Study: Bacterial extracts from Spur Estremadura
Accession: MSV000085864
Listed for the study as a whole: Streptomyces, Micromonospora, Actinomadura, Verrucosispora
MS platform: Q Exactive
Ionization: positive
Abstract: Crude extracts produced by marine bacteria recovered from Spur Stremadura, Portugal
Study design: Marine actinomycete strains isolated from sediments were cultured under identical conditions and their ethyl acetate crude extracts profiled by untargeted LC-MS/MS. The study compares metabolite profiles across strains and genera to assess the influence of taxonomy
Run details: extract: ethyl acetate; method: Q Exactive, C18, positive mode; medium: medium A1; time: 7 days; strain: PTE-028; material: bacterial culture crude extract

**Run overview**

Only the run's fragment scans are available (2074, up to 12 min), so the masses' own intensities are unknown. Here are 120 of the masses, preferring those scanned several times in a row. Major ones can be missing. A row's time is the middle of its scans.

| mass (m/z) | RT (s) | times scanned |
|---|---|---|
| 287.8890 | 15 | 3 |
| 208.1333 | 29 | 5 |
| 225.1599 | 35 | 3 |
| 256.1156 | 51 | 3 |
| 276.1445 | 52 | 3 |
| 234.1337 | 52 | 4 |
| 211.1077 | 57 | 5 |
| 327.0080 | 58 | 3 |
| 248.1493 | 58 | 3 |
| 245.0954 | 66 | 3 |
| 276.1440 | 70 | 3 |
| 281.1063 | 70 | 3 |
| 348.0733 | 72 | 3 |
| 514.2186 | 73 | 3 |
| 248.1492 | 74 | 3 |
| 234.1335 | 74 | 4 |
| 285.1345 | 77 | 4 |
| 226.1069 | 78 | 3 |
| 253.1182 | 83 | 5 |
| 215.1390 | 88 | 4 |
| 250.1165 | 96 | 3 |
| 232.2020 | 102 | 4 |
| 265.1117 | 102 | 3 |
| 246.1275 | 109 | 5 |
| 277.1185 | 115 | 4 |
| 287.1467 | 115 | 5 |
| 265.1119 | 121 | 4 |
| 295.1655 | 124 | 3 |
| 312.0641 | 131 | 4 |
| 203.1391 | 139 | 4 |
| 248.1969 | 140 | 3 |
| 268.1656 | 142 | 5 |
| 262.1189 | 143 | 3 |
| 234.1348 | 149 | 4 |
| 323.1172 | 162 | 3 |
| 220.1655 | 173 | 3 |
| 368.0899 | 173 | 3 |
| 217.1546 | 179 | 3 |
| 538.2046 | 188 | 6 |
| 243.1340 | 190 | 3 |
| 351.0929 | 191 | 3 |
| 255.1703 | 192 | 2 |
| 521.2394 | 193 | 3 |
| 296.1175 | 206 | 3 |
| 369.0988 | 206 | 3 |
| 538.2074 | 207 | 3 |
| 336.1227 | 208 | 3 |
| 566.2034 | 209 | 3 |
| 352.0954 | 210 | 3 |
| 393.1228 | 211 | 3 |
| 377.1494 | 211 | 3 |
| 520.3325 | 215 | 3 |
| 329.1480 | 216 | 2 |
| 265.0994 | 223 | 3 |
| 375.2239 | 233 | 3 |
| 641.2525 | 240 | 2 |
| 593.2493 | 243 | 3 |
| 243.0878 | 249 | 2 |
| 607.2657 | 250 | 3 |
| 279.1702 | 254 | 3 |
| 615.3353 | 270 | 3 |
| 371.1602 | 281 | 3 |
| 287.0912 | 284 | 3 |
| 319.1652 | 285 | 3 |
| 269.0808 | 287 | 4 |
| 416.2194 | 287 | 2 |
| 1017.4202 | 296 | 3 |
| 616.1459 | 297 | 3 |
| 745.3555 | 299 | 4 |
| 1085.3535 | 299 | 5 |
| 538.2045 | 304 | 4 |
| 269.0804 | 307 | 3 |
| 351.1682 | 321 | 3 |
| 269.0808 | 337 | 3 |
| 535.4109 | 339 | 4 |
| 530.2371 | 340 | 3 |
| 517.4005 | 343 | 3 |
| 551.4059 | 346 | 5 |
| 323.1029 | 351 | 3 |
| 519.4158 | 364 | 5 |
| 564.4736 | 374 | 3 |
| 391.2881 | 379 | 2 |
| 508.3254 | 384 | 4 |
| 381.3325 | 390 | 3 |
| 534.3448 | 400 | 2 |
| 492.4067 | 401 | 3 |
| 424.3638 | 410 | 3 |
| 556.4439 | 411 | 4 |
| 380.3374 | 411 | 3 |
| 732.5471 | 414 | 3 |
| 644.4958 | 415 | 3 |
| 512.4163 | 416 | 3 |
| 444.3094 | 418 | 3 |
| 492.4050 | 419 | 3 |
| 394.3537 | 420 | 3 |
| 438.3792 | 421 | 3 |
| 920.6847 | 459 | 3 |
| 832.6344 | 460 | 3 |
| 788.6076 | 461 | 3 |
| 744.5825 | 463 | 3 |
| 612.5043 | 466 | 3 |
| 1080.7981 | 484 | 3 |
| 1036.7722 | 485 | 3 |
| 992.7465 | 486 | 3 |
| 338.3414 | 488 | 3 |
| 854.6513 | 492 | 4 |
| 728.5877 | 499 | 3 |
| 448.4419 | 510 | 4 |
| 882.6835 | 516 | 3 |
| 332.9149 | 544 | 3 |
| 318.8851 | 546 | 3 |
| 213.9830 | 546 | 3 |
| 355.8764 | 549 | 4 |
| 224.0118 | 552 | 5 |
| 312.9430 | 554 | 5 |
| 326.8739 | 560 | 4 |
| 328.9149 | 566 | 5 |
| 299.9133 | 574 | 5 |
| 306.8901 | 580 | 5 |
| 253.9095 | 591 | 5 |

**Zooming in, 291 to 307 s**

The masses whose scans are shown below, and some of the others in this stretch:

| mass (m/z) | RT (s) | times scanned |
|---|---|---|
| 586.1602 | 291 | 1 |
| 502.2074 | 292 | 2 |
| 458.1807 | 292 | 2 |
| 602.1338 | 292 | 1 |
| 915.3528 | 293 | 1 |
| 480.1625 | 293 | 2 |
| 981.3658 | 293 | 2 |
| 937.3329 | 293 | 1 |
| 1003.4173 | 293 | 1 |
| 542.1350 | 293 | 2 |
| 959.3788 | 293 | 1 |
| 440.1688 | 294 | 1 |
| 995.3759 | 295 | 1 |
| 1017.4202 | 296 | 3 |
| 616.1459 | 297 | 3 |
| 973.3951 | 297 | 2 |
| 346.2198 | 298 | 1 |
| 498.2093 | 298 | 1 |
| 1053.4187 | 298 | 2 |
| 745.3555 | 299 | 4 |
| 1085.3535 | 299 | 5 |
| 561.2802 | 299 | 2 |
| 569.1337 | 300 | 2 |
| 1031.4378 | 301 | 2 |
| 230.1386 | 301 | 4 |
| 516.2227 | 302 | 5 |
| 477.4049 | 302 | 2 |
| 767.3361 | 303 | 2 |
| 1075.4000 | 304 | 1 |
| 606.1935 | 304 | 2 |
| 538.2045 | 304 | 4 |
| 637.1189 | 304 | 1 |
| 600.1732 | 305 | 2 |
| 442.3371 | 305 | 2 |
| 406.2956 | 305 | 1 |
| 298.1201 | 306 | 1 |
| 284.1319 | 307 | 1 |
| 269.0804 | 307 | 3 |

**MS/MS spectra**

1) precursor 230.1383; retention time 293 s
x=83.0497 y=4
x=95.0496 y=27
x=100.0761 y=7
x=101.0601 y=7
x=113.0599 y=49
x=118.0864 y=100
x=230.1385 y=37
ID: Ion formula C11H20NO4+; adduct and structure open. (p = 1.00).
Peaks: m/z 83.0497 C5H7O+ | m/z 95.0496 C6H7O+ | m/z 100.0761 C5H10NO+ | m/z 101.0601 C5H9O2+ | m/z 113.0599 C6H9O2+ | m/z 118.0864 C5H12NO2+ | m/z 230.1385 C11H20NO4+ precursor

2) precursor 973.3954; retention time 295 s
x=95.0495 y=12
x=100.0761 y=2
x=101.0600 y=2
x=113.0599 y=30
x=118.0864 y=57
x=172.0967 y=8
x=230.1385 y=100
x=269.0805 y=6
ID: Small ions: 118.0864 C5H12NO2+, 113.0599 C6H9O2+, 95.0495 C6H7O+.

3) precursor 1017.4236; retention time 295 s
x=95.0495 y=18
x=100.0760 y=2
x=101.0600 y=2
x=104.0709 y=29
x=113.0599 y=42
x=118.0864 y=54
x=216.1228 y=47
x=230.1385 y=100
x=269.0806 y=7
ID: Small ions: 118.0864 C5H12NO2+, 113.0599 C6H9O2+, 104.0709 C4H10NO2+, 95.0495 C6H7O+.

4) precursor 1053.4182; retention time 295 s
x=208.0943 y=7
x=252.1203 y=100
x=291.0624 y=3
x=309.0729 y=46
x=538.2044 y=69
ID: Likely formula C27H33NO9 ([2M+Na]+, ion C54H66N2NaO18+). (p = 0.92). Class: Flavonoids. This ion alone may not settle the call.
Peaks: m/z 208.0943 C9H15NNaO3+ | m/z 252.1203 C11H19NNaO4+

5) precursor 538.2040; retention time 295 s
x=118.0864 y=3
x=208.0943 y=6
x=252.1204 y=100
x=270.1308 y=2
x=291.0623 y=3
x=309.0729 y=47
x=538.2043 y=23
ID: [M+Na]+ of C27H33NO9; a weak lead is Actinoflavoside, CC(O)C(C)C(=O)NC1CC(Oc2cc(CO)c3c(c2O)OC(c2ccccc2)CC3=O)OC(C)C1O or something close to it. (p = 0.52). Class: Flavonoids.
Ranked candidates for C27H33NO9 [M+Na]+: 0.45 Actinoflavoside, CC(O)C(C)C(=O)NC1CC(Oc2cc(CO)c3c(c2O)OC(c2ccccc2)CC3=O)OC(C)C1O | 0.55 none of these
Peaks: m/z 208.0943 C9H15NNaO3+ | m/z 252.1204 C11H19NNaO4+ | m/z 309.0729 C16H14NaO5+ | m/z 538.2043 C27H33NNaO9+ precursor

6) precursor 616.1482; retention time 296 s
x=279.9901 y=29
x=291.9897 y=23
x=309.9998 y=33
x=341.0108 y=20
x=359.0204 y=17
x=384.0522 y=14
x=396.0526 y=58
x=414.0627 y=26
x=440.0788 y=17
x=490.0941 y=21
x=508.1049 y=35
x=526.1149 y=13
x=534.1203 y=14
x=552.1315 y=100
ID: Losses from the precursor: CH2O2 + H2O to 552.1315. Ranked ion formulas (unconfirmed): C23H31NNaO17+ 0.09.

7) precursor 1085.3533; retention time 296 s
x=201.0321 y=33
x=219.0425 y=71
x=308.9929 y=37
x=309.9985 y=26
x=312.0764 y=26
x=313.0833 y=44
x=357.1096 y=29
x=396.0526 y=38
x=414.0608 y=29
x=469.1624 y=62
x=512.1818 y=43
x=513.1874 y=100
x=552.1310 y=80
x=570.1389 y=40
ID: Unassigned.

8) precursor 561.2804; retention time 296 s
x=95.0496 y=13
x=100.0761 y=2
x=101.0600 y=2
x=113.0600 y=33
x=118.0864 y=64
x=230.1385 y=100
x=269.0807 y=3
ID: Small ions: 118.0864 C5H12NO2+, 113.0600 C6H9O2+, 95.0496 C6H7O+. Ranked ion formulas (unconfirmed): C29H41N2O9+ 0.19.

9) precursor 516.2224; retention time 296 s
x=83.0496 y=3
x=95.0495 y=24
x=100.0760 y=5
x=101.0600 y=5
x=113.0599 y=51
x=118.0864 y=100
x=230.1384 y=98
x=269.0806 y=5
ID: [M+H]+ of C27H33NO9; a weak lead is Actinoflavoside, CC(O)C(C)C(=O)NC1CC(Oc2cc(CO)c3c(c2O)OC(c2ccccc2)CC3=O)OC(C)C1O or something close to it. (p = 0.51).
Ranked candidates for C27H33NO9 [M+H]+: 0.33 Actinoflavoside, CC(O)C(C)C(=O)NC1CC(Oc2cc(CO)c3c(c2O)OC(c2ccccc2)CC3=O)OC(C)C1O | 0.67 none of these
Peaks: m/z 95.0495 C6H7O+ | m/z 100.0760 C5H10NO+ | m/z 101.0600 C5H9O2+ | m/z 113.0599 C6H9O2+ | m/z 118.0864 C5H12NO2+ | m/z 230.1384 C11H20NO4+ | m/z 269.0806 C16H13O4+

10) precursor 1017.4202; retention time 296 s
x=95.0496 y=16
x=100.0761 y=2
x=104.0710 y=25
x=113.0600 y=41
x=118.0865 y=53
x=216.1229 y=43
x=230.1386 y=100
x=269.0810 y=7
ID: Small ions: 118.0865 C5H12NO2+, 113.0600 C6H9O2+, 104.0710 C4H10NO2+, 95.0496 C6H7O+.

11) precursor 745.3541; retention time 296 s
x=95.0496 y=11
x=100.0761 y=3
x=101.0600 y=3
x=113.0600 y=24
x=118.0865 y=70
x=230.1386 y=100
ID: Small ions: 118.0865 C5H12NO2+, 113.0600 C6H9O2+, 95.0496 C6H7O+. Ranked ion formulas (unconfirmed): C38H53N2O13+ 0.09.

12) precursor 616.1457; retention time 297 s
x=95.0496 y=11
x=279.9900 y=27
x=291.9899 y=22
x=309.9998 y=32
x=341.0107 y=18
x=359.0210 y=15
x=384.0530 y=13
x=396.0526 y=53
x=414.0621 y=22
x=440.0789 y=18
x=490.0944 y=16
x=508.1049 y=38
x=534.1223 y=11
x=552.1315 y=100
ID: Losses from the precursor: CH2O2 + H2O to 552.1315. Small ions: 95.0496 C6H7O+. Ranked ion formulas (unconfirmed): C20H30N3O19+ 0.44.

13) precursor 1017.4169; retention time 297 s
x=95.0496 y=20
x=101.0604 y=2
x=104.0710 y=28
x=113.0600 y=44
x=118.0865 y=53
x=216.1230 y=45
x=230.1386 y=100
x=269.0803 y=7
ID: Small ions: 118.0865 C5H12NO2+, 113.0600 C6H9O2+, 104.0710 C4H10NO2+, 95.0496 C6H7O+.

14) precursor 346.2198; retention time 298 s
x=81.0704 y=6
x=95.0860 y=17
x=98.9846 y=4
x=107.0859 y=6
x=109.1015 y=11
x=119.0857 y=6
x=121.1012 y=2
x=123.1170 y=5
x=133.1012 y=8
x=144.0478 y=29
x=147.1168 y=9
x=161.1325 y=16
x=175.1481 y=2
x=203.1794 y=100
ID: Level 4: C21H31NOS | [M+H]+.
Peaks: m/z 81.0704 C6H9+ | m/z 95.0860 C7H11+ | m/z 107.0859 C8H11+ | m/z 109.1015 C8H13+ | m/z 119.0857 C9H11+ | m/z 123.1170 C9H15+ | m/z 133.1012 C10H13+ | m/z 144.0478 C6H10NOS+ | m/z 147.1168 C11H15+ | m/z 161.1325 C12H17+ | m/z 203.1794 C15H23+

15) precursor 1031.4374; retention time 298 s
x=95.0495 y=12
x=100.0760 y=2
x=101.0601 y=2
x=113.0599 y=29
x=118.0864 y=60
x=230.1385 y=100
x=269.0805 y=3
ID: Comes out with scan 4, and the two masses fit one molecule, C27H33NO9, as [2M+Na]+ there and [2M+H]+ here. The ion is then C54H67N2O18+.
Peaks: m/z 95.0495 C6H7O+ | m/z 113.0599 C6H9O2+ | m/z 118.0864 C5H12NO2+ | m/z 230.1385 C11H20NO4+

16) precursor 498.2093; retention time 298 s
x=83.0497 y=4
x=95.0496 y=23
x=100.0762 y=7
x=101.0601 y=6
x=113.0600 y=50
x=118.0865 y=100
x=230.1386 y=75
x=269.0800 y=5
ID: Best ion formula, uncertain: C27H32NO8+. This ion alone may not settle the call. (p = 0.55).
Peaks: m/z 95.0496 C6H7O+ | m/z 100.0762 C5H10NO+ | m/z 101.0601 C5H9O2+ | m/z 113.0600 C6H9O2+ | m/z 118.0865 C5H12NO2+ | m/z 230.1386 C11H20NO4+ | m/z 269.0800 C16H13O4+

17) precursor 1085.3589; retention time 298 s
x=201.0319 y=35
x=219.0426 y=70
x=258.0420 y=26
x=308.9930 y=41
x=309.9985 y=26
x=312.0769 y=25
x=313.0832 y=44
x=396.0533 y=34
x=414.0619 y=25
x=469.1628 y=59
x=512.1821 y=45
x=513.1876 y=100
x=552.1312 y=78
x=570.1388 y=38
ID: No confident match or formula.

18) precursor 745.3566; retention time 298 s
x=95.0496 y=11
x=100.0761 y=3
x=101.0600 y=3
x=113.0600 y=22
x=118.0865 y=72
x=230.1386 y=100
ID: Formula only (level 4): ion C26H57N4O20+; adduct uncertain.
Peaks: m/z 95.0496 C6H7O+ | m/z 113.0600 C6H9O2+ | m/z 118.0865 C5H12NO2+ | m/z 230.1386 C11H20NO4+

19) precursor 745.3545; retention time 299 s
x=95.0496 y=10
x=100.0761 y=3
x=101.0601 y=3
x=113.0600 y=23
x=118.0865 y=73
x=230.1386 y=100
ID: Small ions: 118.0865 C5H12NO2+, 113.0600 C6H9O2+, 95.0496 C6H7O+. Ranked ion formulas (unconfirmed): C38H53N2O13+ 0.09.

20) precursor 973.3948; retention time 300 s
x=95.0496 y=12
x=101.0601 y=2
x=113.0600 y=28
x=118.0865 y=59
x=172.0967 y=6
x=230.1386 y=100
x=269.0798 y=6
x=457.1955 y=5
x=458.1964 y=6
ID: Small ions: 118.0865 C5H12NO2+, 113.0600 C6H9O2+, 95.0496 C6H7O+.

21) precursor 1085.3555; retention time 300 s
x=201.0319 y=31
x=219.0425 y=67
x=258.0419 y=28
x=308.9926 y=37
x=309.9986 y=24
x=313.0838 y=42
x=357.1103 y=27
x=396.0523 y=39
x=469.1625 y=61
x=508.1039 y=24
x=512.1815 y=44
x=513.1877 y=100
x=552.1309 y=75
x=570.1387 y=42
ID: Unknown.

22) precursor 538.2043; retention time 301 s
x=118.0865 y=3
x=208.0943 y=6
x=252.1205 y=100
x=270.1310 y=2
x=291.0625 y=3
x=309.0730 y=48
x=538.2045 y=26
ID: [M+Na]+ of C27H33NO9; a weak lead is Actinoflavoside, CC(O)C(C)C(=O)NC1CC(Oc2cc(CO)c3c(c2O)OC(c2ccccc2)CC3=O)OC(C)C1O or something close to it. (p = 0.52). Class: Flavonoids.
Ranked candidates for C27H33NO9 [M+Na]+: 0.45 Actinoflavoside, CC(O)C(C)C(=O)NC1CC(Oc2cc(CO)c3c(c2O)OC(c2ccccc2)CC3=O)OC(C)C1O | 0.55 none of these
Peaks: m/z 208.0943 C9H15NNaO3+ | m/z 252.1205 C11H19NNaO4+ | m/z 309.0730 C16H14NaO5+ | m/z 538.2045 C27H33NNaO9+ precursor

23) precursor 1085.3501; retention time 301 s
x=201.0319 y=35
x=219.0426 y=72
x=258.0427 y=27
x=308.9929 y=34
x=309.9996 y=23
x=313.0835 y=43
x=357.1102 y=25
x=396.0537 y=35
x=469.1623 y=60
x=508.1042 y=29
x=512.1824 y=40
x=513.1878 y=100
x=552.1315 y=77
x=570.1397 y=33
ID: Unassigned.

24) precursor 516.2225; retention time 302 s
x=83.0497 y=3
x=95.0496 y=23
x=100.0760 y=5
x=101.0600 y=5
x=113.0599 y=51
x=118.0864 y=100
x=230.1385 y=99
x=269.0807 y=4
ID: [M+H]+ of C27H33NO9; a weak lead is Actinoflavoside, CC(O)C(C)C(=O)NC1CC(Oc2cc(CO)c3c(c2O)OC(c2ccccc2)CC3=O)OC(C)C1O or something close to it. (p = 0.51).
Ranked candidates for C27H33NO9 [M+H]+: 0.33 Actinoflavoside, CC(O)C(C)C(=O)NC1CC(Oc2cc(CO)c3c(c2O)OC(c2ccccc2)CC3=O)OC(C)C1O | 0.67 none of these
Peaks: m/z 95.0496 C6H7O+ | m/z 100.0760 C5H10NO+ | m/z 101.0600 C5H9O2+ | m/z 113.0599 C6H9O2+ | m/z 118.0864 C5H12NO2+ | m/z 230.1385 C11H20NO4+ | m/z 269.0807 C16H13O4+

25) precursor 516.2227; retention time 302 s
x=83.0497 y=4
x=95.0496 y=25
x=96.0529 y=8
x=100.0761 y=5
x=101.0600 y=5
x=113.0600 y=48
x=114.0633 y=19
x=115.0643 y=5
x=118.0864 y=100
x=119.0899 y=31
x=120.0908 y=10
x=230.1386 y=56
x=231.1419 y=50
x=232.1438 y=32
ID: Ion formula C27H34NO9+; adduct and structure open. (p = 0.97). Class: Flavonoids. This ion alone may not settle the call.
Peaks: m/z 83.0497 C5H7O+ | m/z 95.0496 C6H7O+ | m/z 100.0761 C5H10NO+ | m/z 101.0600 C5H9O2+ | m/z 113.0600 C6H9O2+ | m/z 118.0864 C5H12NO2+ | m/z 230.1386 C11H20NO4+

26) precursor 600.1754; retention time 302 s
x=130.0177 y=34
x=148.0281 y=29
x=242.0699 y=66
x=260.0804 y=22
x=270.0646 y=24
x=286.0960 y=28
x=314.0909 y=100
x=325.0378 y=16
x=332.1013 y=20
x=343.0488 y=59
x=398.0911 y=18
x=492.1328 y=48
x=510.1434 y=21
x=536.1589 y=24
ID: Losses from the precursor: CH2O2 + H2O to 536.1589.

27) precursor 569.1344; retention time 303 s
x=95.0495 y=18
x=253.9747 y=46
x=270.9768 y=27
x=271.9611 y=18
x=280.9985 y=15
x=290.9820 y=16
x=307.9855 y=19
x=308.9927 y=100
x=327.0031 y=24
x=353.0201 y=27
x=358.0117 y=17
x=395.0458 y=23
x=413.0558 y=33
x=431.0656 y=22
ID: Small ions: 95.0495 C6H7O+.

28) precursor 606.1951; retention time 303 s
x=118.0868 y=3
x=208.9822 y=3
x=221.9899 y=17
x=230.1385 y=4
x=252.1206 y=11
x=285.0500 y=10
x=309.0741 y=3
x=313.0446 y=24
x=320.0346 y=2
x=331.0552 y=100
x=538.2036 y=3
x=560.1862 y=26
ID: Unassigned.

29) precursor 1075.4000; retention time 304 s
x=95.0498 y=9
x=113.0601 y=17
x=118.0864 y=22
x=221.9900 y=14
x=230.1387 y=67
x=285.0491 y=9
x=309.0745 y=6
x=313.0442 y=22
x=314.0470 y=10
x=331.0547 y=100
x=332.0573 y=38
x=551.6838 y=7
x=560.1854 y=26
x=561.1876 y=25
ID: Small ions: 118.0864 C5H12NO2+, 113.0601 C6H9O2+, 95.0498 C6H7O+.

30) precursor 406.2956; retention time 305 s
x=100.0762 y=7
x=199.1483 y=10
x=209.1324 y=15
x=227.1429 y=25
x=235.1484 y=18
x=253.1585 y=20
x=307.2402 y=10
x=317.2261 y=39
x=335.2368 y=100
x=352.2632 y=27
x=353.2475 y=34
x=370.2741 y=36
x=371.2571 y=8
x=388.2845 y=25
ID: Ion formula C24H40NO4+; adduct and structure open. (p = 0.99). Class: Steroids and steroid derivatives.
Peaks: m/z 100.0762 C5H10NO+ | m/z 199.1483 C15H19+ | m/z 209.1324 C16H17+ | m/z 317.2261 C24H29+ | m/z 335.2368 C24H31O+ | m/z 352.2632 C24H34NO+ | m/z 353.2475 C24H33O2+ | m/z 370.2741 C24H36NO2+ | m/z 371.2571 C24H35O3+ | m/z 388.2845 C24H38NO3+

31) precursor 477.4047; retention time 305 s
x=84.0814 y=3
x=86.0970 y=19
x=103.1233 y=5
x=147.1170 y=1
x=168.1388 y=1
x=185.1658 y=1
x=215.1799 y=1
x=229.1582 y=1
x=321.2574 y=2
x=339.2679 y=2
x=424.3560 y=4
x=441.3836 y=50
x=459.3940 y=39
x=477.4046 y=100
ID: Likely formula C29H52N2O3 ([M+H]+, ion C29H53N2O3+). (p = 0.89). Class: Steroids and steroid derivatives.
Ranked candidates for C29H52N2O3 [M+H]+: 0.10 CC(CCC(=O)NCCCCCN)C1CCC2C3CC(O)C4CC(O)CCC4(C)C3CCC12C (in silico) | 0.05 CC(CCC(=O)NCCCN(C)C)C1CCC2C3CCC4CC(O)CCC4(C)C3CC(O)C12C | 0.85 none of these
Peaks: m/z 84.0814 C5H10N+ | m/z 86.0970 C5H12N+ | m/z 103.1233 C5H15N2+ | m/z 424.3560 C29H46NO+ | m/z 441.3836 C29H49N2O+ | m/z 459.3940 C29H51N2O2+ | m/z 477.4046 C29H53N2O3+ precursor

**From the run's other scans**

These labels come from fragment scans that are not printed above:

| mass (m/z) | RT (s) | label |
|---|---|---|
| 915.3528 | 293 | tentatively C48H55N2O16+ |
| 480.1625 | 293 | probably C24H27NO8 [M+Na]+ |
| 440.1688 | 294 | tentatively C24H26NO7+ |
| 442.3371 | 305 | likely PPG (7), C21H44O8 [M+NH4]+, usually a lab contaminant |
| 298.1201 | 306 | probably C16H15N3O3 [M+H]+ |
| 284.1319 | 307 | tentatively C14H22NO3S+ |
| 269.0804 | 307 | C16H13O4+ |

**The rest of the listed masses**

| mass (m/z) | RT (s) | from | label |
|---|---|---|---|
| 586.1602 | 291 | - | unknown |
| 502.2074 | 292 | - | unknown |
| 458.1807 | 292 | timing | probably [M+H]+ of the molecule that gives 480.1625 (C24H27NO8) |
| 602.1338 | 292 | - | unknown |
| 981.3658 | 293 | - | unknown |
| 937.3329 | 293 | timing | probably [2M+Na]+ of the molecule that gives 480.1625 (C24H27NO8) |
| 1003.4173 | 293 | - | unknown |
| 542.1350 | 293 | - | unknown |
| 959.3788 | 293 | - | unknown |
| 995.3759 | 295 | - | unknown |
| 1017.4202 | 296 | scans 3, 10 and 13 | unknown |
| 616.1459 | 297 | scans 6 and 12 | unknown |
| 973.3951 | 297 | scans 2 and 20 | unknown |
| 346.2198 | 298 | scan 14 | probably C21H31NOS [M+H]+ |
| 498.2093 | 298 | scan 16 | tentatively C27H32NO8+ |
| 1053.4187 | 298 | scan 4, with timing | probably [2M+Na]+ of the molecule that gives 1031.4378 (C27H33NO9) |
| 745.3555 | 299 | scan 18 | C26H57N4O20+ |
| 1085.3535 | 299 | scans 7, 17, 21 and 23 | unknown |
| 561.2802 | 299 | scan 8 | unknown |
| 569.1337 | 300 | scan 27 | unknown |
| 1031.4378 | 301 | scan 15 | probably C27H33NO9 [2M+H]+ |
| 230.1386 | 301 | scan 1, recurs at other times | C11H20NO4+ (perhaps background, or a peak's tail) |
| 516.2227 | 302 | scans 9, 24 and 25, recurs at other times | tentatively Actinoflavoside or an isomer, C27H33NO9 [M+H]+ (perhaps background, or a peak's tail) |
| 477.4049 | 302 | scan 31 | probably C29H52N2O3 [M+H]+ |
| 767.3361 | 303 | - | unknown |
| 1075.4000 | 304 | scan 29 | unknown |
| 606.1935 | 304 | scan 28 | unknown |
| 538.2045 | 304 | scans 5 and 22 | tentatively Actinoflavoside or an isomer, C27H33NO9 [M+Na]+ |
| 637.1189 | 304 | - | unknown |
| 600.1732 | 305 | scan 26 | unknown |
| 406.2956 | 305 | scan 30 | C24H40NO4+ |

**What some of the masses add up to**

- At 293 s, 3 masses probably come from one molecule, C24H27NO8: 480.1625 [M+Na]+, 458.1807 [M+H]+ and 937.3329 [2M+Na]+.
- At 301 s, 2 masses probably come from one molecule, C27H33NO9: 1031.4378 [2M+H]+ and 1053.4187 [2M+Na]+.